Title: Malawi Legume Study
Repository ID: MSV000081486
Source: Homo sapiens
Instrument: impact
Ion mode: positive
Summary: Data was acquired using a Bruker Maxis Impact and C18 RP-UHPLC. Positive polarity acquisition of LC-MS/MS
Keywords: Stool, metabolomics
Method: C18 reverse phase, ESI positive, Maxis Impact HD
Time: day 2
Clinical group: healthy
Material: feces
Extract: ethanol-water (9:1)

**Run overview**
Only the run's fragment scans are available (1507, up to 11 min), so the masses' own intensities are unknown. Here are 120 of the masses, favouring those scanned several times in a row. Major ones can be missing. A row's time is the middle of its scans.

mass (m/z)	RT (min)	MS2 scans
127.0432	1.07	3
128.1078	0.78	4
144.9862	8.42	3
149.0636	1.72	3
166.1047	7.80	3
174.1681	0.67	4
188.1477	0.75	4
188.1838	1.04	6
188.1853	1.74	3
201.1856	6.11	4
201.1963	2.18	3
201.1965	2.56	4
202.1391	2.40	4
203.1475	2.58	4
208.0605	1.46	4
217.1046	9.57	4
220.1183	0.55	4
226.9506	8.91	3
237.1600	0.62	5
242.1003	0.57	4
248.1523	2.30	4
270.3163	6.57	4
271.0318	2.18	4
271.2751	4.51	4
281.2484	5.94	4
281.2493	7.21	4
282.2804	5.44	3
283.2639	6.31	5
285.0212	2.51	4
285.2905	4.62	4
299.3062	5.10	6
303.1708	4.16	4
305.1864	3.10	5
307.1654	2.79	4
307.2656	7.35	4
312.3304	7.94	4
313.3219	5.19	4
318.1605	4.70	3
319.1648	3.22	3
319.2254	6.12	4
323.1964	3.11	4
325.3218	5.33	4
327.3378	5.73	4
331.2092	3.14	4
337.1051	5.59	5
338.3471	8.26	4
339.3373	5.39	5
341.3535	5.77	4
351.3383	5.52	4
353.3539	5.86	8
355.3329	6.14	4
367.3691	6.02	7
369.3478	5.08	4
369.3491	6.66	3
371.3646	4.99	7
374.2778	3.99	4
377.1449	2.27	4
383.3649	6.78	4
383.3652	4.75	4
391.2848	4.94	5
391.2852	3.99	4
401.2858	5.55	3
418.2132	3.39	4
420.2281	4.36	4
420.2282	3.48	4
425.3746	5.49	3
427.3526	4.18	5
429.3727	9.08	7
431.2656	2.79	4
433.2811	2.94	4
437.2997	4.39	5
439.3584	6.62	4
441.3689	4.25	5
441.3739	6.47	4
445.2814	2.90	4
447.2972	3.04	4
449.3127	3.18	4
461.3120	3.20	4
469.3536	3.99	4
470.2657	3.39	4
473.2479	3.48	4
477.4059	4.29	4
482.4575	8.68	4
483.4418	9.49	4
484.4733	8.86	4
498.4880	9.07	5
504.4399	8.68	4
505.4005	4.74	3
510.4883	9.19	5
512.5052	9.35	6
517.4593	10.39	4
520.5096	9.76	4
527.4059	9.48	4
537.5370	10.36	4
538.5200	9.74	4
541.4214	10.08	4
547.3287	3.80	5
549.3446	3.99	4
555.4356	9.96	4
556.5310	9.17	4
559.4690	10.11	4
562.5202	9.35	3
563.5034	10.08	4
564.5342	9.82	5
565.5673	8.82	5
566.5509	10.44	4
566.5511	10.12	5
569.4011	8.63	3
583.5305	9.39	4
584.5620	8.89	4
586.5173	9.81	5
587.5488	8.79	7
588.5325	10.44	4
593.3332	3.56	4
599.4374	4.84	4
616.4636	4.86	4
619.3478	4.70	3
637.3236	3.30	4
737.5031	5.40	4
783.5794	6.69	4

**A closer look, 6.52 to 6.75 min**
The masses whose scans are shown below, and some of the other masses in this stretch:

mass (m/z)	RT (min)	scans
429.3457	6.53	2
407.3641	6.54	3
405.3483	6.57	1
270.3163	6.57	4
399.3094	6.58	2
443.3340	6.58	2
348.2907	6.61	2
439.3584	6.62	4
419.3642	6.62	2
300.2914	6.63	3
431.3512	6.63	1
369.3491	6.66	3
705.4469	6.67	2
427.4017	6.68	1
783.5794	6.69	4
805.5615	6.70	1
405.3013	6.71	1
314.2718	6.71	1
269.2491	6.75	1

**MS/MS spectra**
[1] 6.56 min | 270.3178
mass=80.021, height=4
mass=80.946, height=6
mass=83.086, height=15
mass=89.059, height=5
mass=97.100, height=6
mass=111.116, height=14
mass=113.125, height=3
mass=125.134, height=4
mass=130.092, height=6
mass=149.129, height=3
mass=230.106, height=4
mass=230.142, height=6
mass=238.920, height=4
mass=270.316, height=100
Unassigned.

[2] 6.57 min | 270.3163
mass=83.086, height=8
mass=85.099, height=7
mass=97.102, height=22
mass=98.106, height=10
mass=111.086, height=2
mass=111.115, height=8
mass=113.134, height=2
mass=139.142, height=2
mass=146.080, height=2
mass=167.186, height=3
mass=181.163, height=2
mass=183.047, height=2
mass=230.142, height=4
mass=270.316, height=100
Ion formula C18H40N+; adduct and structure open.

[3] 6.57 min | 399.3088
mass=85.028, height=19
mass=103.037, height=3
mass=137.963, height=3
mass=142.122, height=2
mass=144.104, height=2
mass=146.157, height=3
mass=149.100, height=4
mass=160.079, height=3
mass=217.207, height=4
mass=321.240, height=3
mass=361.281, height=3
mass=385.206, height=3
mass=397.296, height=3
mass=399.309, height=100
Ion formula C21H44NaO5+; adduct and structure open. Another ion of the same compound would help confirm this.

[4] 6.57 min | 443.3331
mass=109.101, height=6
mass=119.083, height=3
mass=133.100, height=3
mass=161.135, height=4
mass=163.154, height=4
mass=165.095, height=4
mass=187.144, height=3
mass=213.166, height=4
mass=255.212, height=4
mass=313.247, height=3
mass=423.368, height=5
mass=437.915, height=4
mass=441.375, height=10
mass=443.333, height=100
By mass alone: 109.101 C8H13+.

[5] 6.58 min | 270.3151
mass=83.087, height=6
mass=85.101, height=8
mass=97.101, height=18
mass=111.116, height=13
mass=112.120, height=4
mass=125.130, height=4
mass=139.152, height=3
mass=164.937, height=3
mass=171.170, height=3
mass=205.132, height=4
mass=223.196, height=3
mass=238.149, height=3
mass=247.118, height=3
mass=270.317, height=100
Ion formula probably C18H40N+.

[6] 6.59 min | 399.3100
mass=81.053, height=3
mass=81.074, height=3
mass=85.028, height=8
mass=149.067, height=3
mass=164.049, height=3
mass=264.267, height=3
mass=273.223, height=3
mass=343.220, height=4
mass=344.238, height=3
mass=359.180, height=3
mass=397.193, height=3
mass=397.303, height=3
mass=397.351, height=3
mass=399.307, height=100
By mass alone: 85.028 C4H5O2+.

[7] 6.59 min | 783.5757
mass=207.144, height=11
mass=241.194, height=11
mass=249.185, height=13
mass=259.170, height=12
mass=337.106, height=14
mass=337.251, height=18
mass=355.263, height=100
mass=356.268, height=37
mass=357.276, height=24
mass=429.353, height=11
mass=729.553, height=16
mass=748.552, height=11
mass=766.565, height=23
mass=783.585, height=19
Tentatively CC(CCC(=O)O)C1CCC2C3C(O)CC4CC(OC(=O)CCC(C)C5CCC6C7C(O)CC8CC(O)CCC8(C)C7CC(O)C56C)CCC4(C)C3CCC12C or a related isomer (C48H78O8, [M+H]+). Likely class: Steroids and steroid derivatives. A better scan would help confirm this.
Structure candidates for C48H78O8 [M+H]+, most likely first: CC(CCC(=O)O)C1CCC2C3C(O)CC4CC(OC(=O)CCC(C)C5CCC6C7C(O)CC8CC(O)CCC8(C)C7CC(O)C56C)CCC4(C)C3CCC12C: 31% | CC(CCC(=O)OC1CCC2(C)C(C1)CC(O)C1C2CC(O)C2(C)C(C(C)CCC(=O)O)CCC12)C1CCC2C3C(O)CC4CC(O)CCC4(C)C3CCC12C: 7% | CC(CCC(=O)OC1CCC2(C)C(C1)CC(O)C1C2CC(O)C2(C)C(C(C)CCC(=O)O)CCC12)C1CCC2C3CCC4CC(O)CCC4(C)C3CC(O)C12C: 6% | CC(CCC(=O)O)C1CCC2C3CC(OOC4CC5C6CCC(C(C)CCC(=O)O)C6(C)CCC5C5(C)CCC(O)CC45)C4CC(O)CCC4(C)C3CCC12C: 5% | CC(CCC(=O)O)C1CCC2C3C(O)CC4CC(OC(=O)CCC(C)C5CCC6C7C(O)C(O)C8CC(O)CCC8(C)C7CCC56C)CCC4(C)C3CCC12C (in silico): 4% | none of these: 47%
Peak assignments: 783.585 precursor | 429.353 C32H45+ | 355.263 C24H35O2+ | 337.106 C20H17O5+ | 259.170 C17H23O2+ | 249.185 C16H25O2+ | 241.194 C18H25+

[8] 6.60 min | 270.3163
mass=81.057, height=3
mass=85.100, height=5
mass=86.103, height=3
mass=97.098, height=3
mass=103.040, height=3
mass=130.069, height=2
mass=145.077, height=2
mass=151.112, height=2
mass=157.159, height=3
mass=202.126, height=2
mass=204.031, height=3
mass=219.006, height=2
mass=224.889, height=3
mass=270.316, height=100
Ion formula probably C18H40N+.

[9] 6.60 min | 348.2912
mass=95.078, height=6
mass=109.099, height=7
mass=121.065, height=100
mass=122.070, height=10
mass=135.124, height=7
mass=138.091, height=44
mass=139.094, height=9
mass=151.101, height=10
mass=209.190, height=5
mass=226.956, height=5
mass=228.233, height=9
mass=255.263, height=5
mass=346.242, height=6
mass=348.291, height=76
Ion formula C22H38NO2+; adduct and structure open. Likely class: Phenols.
Peak assignments: 348.291 precursor | 228.233 C14H30NO+ | 209.190 C14H25O+ | 138.091 C8H12NO+ | 121.065 C8H9O+

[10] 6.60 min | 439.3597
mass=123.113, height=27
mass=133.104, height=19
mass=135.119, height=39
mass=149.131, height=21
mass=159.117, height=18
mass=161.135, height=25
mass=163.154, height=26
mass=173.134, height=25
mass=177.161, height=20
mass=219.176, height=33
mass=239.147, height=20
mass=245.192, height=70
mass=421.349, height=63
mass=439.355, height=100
Precursor loses H2O to 421.349. By mass alone: 159.117 C12H15+.

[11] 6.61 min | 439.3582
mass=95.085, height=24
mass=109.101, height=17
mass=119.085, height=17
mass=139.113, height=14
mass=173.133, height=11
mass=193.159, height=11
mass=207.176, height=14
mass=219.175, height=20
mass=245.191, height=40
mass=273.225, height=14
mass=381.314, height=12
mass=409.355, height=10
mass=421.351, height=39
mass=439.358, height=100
Ion formula C30H47O2+; adduct and structure open.
Peak assignments: 439.358 precursor | 381.314 C27H41O+ (C3H6O lost) | 245.191 C17H25O+ | 219.175 C15H23O+ | 207.176 C14H23O+ | 193.159 C13H21O+ | 173.133 C13H17+ | 139.113 C9H15O+ | 119.085 C9H11+ | 109.101 C8H13+ | 95.085 C7H11+

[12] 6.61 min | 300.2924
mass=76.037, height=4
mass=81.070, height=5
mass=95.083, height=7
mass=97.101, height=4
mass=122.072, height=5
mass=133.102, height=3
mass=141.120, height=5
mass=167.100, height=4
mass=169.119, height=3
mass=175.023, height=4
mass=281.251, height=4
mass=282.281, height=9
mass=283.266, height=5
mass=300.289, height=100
Precursor loses NH3 to 283.266, H2O to 282.281. By mass alone: 97.101 C7H13+, 81.070 C6H9+.

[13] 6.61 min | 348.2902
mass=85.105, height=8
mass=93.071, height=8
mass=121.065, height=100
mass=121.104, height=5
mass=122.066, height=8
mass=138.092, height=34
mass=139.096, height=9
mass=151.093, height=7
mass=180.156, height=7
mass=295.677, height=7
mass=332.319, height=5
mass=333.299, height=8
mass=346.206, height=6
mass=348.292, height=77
Ion formula C22H38NO2+; adduct and structure open. A better scan would help confirm this.
Peak assignments: 348.292 precursor | 138.092 C8H12NO+ | 121.065 C8H9O+ | 93.071 C7H9+

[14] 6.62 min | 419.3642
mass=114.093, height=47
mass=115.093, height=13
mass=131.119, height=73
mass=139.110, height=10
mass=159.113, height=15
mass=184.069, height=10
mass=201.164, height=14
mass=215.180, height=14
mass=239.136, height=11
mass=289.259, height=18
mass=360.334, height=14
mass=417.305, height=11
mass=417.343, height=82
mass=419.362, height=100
Ion formula probably C26H47N2O2+.

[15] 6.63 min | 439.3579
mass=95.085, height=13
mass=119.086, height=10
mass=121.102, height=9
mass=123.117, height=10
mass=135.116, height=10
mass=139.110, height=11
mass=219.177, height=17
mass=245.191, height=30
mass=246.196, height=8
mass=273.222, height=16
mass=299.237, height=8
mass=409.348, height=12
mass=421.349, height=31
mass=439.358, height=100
Ion formula C30H47O2+; adduct and structure open.
Peak assignments: 439.358 precursor | 421.349 C30H45O+ (H2O lost) | 409.348 C29H45O+ (CH2O lost) | 299.237 C21H31O+ | 273.222 C19H29O+ | 245.191 C17H25O+ | 123.117 C9H15+ | 121.102 C9H13+ | 119.086 C9H11+ | 95.085 C7H11+

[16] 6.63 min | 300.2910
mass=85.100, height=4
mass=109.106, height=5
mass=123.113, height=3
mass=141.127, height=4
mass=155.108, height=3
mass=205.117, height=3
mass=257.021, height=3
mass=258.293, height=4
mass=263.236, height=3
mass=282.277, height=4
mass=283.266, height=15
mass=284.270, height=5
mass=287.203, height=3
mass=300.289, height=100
Ion formula C18H38NO2+; adduct and structure open.

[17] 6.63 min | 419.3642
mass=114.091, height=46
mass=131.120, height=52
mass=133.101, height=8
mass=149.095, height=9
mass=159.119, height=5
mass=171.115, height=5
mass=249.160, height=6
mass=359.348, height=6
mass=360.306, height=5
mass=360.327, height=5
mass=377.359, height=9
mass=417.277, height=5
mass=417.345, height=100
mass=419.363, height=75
C26H47N2O2+; most likely C26H46N2O2 as [M+H]+. No structure assigned.

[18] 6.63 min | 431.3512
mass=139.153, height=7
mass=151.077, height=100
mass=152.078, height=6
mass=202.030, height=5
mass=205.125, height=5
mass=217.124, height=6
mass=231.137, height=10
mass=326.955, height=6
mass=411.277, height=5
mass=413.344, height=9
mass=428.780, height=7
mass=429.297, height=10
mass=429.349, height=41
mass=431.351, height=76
Ion formula probably C28H47O3+. A better scan would help confirm this.

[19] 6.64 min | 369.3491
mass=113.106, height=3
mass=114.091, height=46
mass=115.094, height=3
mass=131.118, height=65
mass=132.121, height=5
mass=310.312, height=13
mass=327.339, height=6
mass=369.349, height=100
Tentatively CCCCCCCCCCCCCCCC(=O)NCCCCNC(C)=O or a related isomer (C22H44N2O2, [M+H]+). This structure is predicted, not taken from a compound database. Likely class: Carboximidic acids and derivatives.
Peak assignments: 369.349 precursor | 327.339 C20H43N2O+ (C2H2O lost) | 310.312 C20H40NO+ (C2H5NO lost) | 131.118 C6H15N2O+ | 114.091 C6H12NO+

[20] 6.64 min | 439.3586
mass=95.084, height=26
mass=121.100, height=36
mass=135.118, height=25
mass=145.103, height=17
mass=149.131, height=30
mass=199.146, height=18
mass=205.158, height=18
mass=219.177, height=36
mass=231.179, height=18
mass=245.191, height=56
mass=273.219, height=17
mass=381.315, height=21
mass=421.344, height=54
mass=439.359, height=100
Ion formula C30H47O2+; adduct and structure open. A better scan would help confirm this.

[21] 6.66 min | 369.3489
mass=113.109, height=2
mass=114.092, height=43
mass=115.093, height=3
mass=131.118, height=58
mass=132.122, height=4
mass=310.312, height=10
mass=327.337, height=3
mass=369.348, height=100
Tentatively CCCCCCCCCCCCCCCC(=O)NCCCCNC(C)=O or a related isomer (C22H44N2O2, [M+H]+). This structure is predicted, not taken from a compound database. Likely class: Carboximidic acids and derivatives.
Peak assignments: 369.348 precursor | 327.337 C20H43N2O+ (C2H2O lost) | 310.312 C20H40NO+ (C2H5NO lost) | 131.118 C6H15N2O+ | 114.092 C6H12NO+

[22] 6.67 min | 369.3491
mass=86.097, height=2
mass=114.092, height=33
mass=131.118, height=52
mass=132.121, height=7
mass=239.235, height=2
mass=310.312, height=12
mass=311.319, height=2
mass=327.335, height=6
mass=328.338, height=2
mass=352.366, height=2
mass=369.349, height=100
Tentatively CCCCCCCCCCCCCCCC(=O)NCCCCNC(C)=O or a related isomer (C22H44N2O2, [M+H]+). This structure is predicted, not taken from a compound database.
Peak assignments: 369.349 precursor | 310.312 C20H40NO+ (C2H5NO lost) | 131.118 C6H15N2O+ | 114.092 C6H12NO+ | 86.097 C5H12N+

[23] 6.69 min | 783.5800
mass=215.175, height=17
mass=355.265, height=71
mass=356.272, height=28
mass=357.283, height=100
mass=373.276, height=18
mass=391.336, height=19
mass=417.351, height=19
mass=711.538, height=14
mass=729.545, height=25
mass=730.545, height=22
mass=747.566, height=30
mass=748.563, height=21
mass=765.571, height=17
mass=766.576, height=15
C48H79O8+; most likely C48H78O8 as [M+H]+. No structure assigned. Likely class: Steroids and steroid derivatives.
Structure candidates for C48H78O8 [M+H]+, most likely first: CC(CCC(=O)OC1CCC2(C)C(C1)CC(O)C1C2CC(O)C2(C)C(C(C)CCC(=O)O)CCC12)C1CCC2C3C(O)CC4CC(O)CCC4(C)C3CCC12C: 14% | CC(CCC(=O)OC1CCC2(C)C(C1)CC(O)C1C2CC(O)C2(C)C(C(C)CCC(=O)O)CCC12)C1CCC2C3CCC4CC(O)CCC4(C)C3CC(O)C12C: 6% | CC(CCC(=O)O)C1CCC2C3C(O)CC4CC(O)(C(CC(=O)O)C(C)C5CCC6C7C(O)CC8CC(O)CCC8(C)C7CCC56C)CCC4(C)C3CCC12C: 5% | CC(CCC(=O)O)C1CCC2C3C(O)CC4CC(OC(=O)CCC(C)C5CCC6C7C(O)CC8CC(O)CCC8(C)C7CC(O)C56C)CCC4(C)C3CCC12C: 4% | none of these: 71%
Peak assignments: 766.576 C48H78O7+• | 765.571 C48H77O7+ (H2O lost) | 748.563 C48H76O6+• | 729.545 C48H73O5+ (3 H2O lost) | 711.538 C48H71O4+ | 417.351 C31H45+ | 391.336 C29H43+ | 373.276 C24H37O3+ | 356.272 C24H36O2+• | 355.265 C24H35O2+

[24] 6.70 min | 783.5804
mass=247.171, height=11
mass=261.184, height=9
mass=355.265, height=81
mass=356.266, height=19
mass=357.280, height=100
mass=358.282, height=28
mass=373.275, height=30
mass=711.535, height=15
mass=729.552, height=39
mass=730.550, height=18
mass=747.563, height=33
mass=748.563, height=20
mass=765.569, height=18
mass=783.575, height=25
Ion formula probably C48H79O8+.
Structure candidates for C48H78O8 [M+H]+, most likely first: CC(CCC(=O)O)C1CCC2C3C(O)CC4CC(OC(=O)CCC(C)C5CCC6C7C(O)CC8CC(O)CCC8(C)C7CC(O)C56C)CCC4(C)C3CCC12C: 33% | CC(CCC(=O)OC1CCC2(C)C(C1)CC(O)C1C2CC(O)C2(C)C(C(C)CCC(=O)O)CCC12)C1CCC2C3CCC4CC(O)CCC4(C)C3CC(O)C12C: 11% | CC(CCC(=O)OC1CCC2(C)C(C1)CC(O)C1C2CC(O)C2(C)C(C(C)CCC(=O)O)CCC12)C1CCC2C3C(O)CC4CC(O)CCC4(C)C3CCC12C: 9% | none of these: 47%
Peak assignments: 783.575 precursor | 765.569 C48H77O7+ (H2O lost) | 748.563 C48H76O6+• | 711.535 C48H71O4+ | 373.275 C24H37O3+ | 357.280 C24H37O2+ | 355.265 C24H35O2+ | 247.171 C16H23O2+

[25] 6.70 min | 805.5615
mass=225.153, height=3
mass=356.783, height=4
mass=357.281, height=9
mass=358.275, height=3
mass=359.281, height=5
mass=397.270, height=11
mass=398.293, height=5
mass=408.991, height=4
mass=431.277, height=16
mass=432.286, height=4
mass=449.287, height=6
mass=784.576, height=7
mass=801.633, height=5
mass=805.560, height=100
Comes out with scan 7, and together they fit one molecule, C48H78O8, as [M+H]+ there and [M+Na]+ here. That would make the ion C48H78NaO8+.

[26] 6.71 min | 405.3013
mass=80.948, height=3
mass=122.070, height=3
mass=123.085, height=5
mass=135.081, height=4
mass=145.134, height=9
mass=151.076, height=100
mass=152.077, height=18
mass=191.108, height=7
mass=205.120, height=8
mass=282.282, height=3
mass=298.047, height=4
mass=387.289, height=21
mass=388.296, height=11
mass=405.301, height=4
Ion formula probably C25H41O4+. A better scan would help confirm this.
Peak assignments: 405.301 precursor | 388.296 C25H40O3+• | 387.289 C25H39O3+ (H2O lost) | 191.108 C12H15O2+ | 151.076 C9H11O2+

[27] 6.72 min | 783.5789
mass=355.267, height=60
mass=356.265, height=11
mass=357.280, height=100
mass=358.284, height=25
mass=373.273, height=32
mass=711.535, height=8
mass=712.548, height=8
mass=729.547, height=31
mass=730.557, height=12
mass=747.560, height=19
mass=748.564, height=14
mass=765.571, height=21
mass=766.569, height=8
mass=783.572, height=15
Ion formula probably C48H79O8+.
Structure candidates for C48H78O8 [M+H]+, most likely first: CC(CCC(=O)O)C1CCC2C3C(O)CC4CC(OC(=O)CCC(C)C5CCC6C7C(O)CC8CC(O)CCC8(C)C7CC(O)C56C)CCC4(C)C3CCC12C: 33% | CC(CCC(=O)OC1CCC2(C)C(C1)CC(O)C1C2CC(O)C2(C)C(C(C)CCC(=O)O)CCC12)C1CCC2C3CCC4CC(O)CCC4(C)C3CC(O)C12C: 11% | CC(CCC(=O)OC1CCC2(C)C(C1)CC(O)C1C2CC(O)C2(C)C(C(C)CCC(=O)O)CCC12)C1CCC2C3C(O)CC4CC(O)CCC4(C)C3CCC12C: 9% | none of these: 47%
Peak assignments: 783.572 precursor | 765.571 C48H77O7+ (H2O lost) | 748.564 C48H76O6+• | 747.560 C48H75O6+ (2 H2O lost) | 730.557 C48H74O5+• | 729.547 C48H73O5+ (3 H2O lost) | 711.535 C48H71O4+ | 373.273 C24H37O3+ | 357.280 C24H37O2+

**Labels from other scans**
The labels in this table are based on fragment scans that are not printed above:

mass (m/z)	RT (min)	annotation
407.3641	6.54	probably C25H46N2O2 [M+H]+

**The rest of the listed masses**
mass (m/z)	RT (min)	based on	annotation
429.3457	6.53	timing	probably [M+Na]+ of the molecule that gives 407.3641 (C25H46N2O2)
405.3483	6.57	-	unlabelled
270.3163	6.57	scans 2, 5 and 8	probably C18H40N+
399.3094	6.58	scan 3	probably C21H44NaO5+
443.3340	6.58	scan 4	unlabelled
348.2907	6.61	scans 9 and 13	C22H38NO2+
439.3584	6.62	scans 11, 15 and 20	C30H47O2+
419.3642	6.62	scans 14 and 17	probably C26H46N2O2 [M+H]+
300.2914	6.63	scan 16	probably C18H38NO2+
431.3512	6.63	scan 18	tentatively C28H47O3+
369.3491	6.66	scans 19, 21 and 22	tentatively CCCCCCCCCCCCCCCC(=O)NCCCCNC(C)=O or an isomer, C22H44N2O2 [M+H]+
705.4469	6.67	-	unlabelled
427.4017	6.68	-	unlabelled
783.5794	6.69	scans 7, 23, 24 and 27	tentatively CC(CCC(=O)O)C1CCC2C3C(O)CC4CC(OC(=O)CCC(C)C5CCC6C7C(O)CC8CC(O)CCC8(C)C7CC(O)C56C)CCC4(C)C3CCC12C or an isomer, C48H78O8 [M+H]+
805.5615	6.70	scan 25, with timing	probably [M+Na]+ of the molecule that gives 783.5794 (C48H78O8)
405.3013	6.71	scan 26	tentatively C25H41O4+
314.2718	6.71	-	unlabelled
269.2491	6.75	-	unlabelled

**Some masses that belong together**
- At 6.54 min, 2 masses probably come from one molecule, C25H46N2O2: 407.3641 [M+H]+ and 429.3457 [M+Na]+.
- At 6.69 min, 2 masses probably come from one molecule, tentatively CC(CCC(=O)O)C1CCC2C3C(O)CC4CC(OC(=O)CCC(C)C5CCC6C7C(O)CC8CC(O)CCC8(C)C7CC(O)C56C)CCC4(C)C3CCC12C or an isomer (C48H78O8): 783.5794 [M+H]+ and 805.5615 [M+Na]+.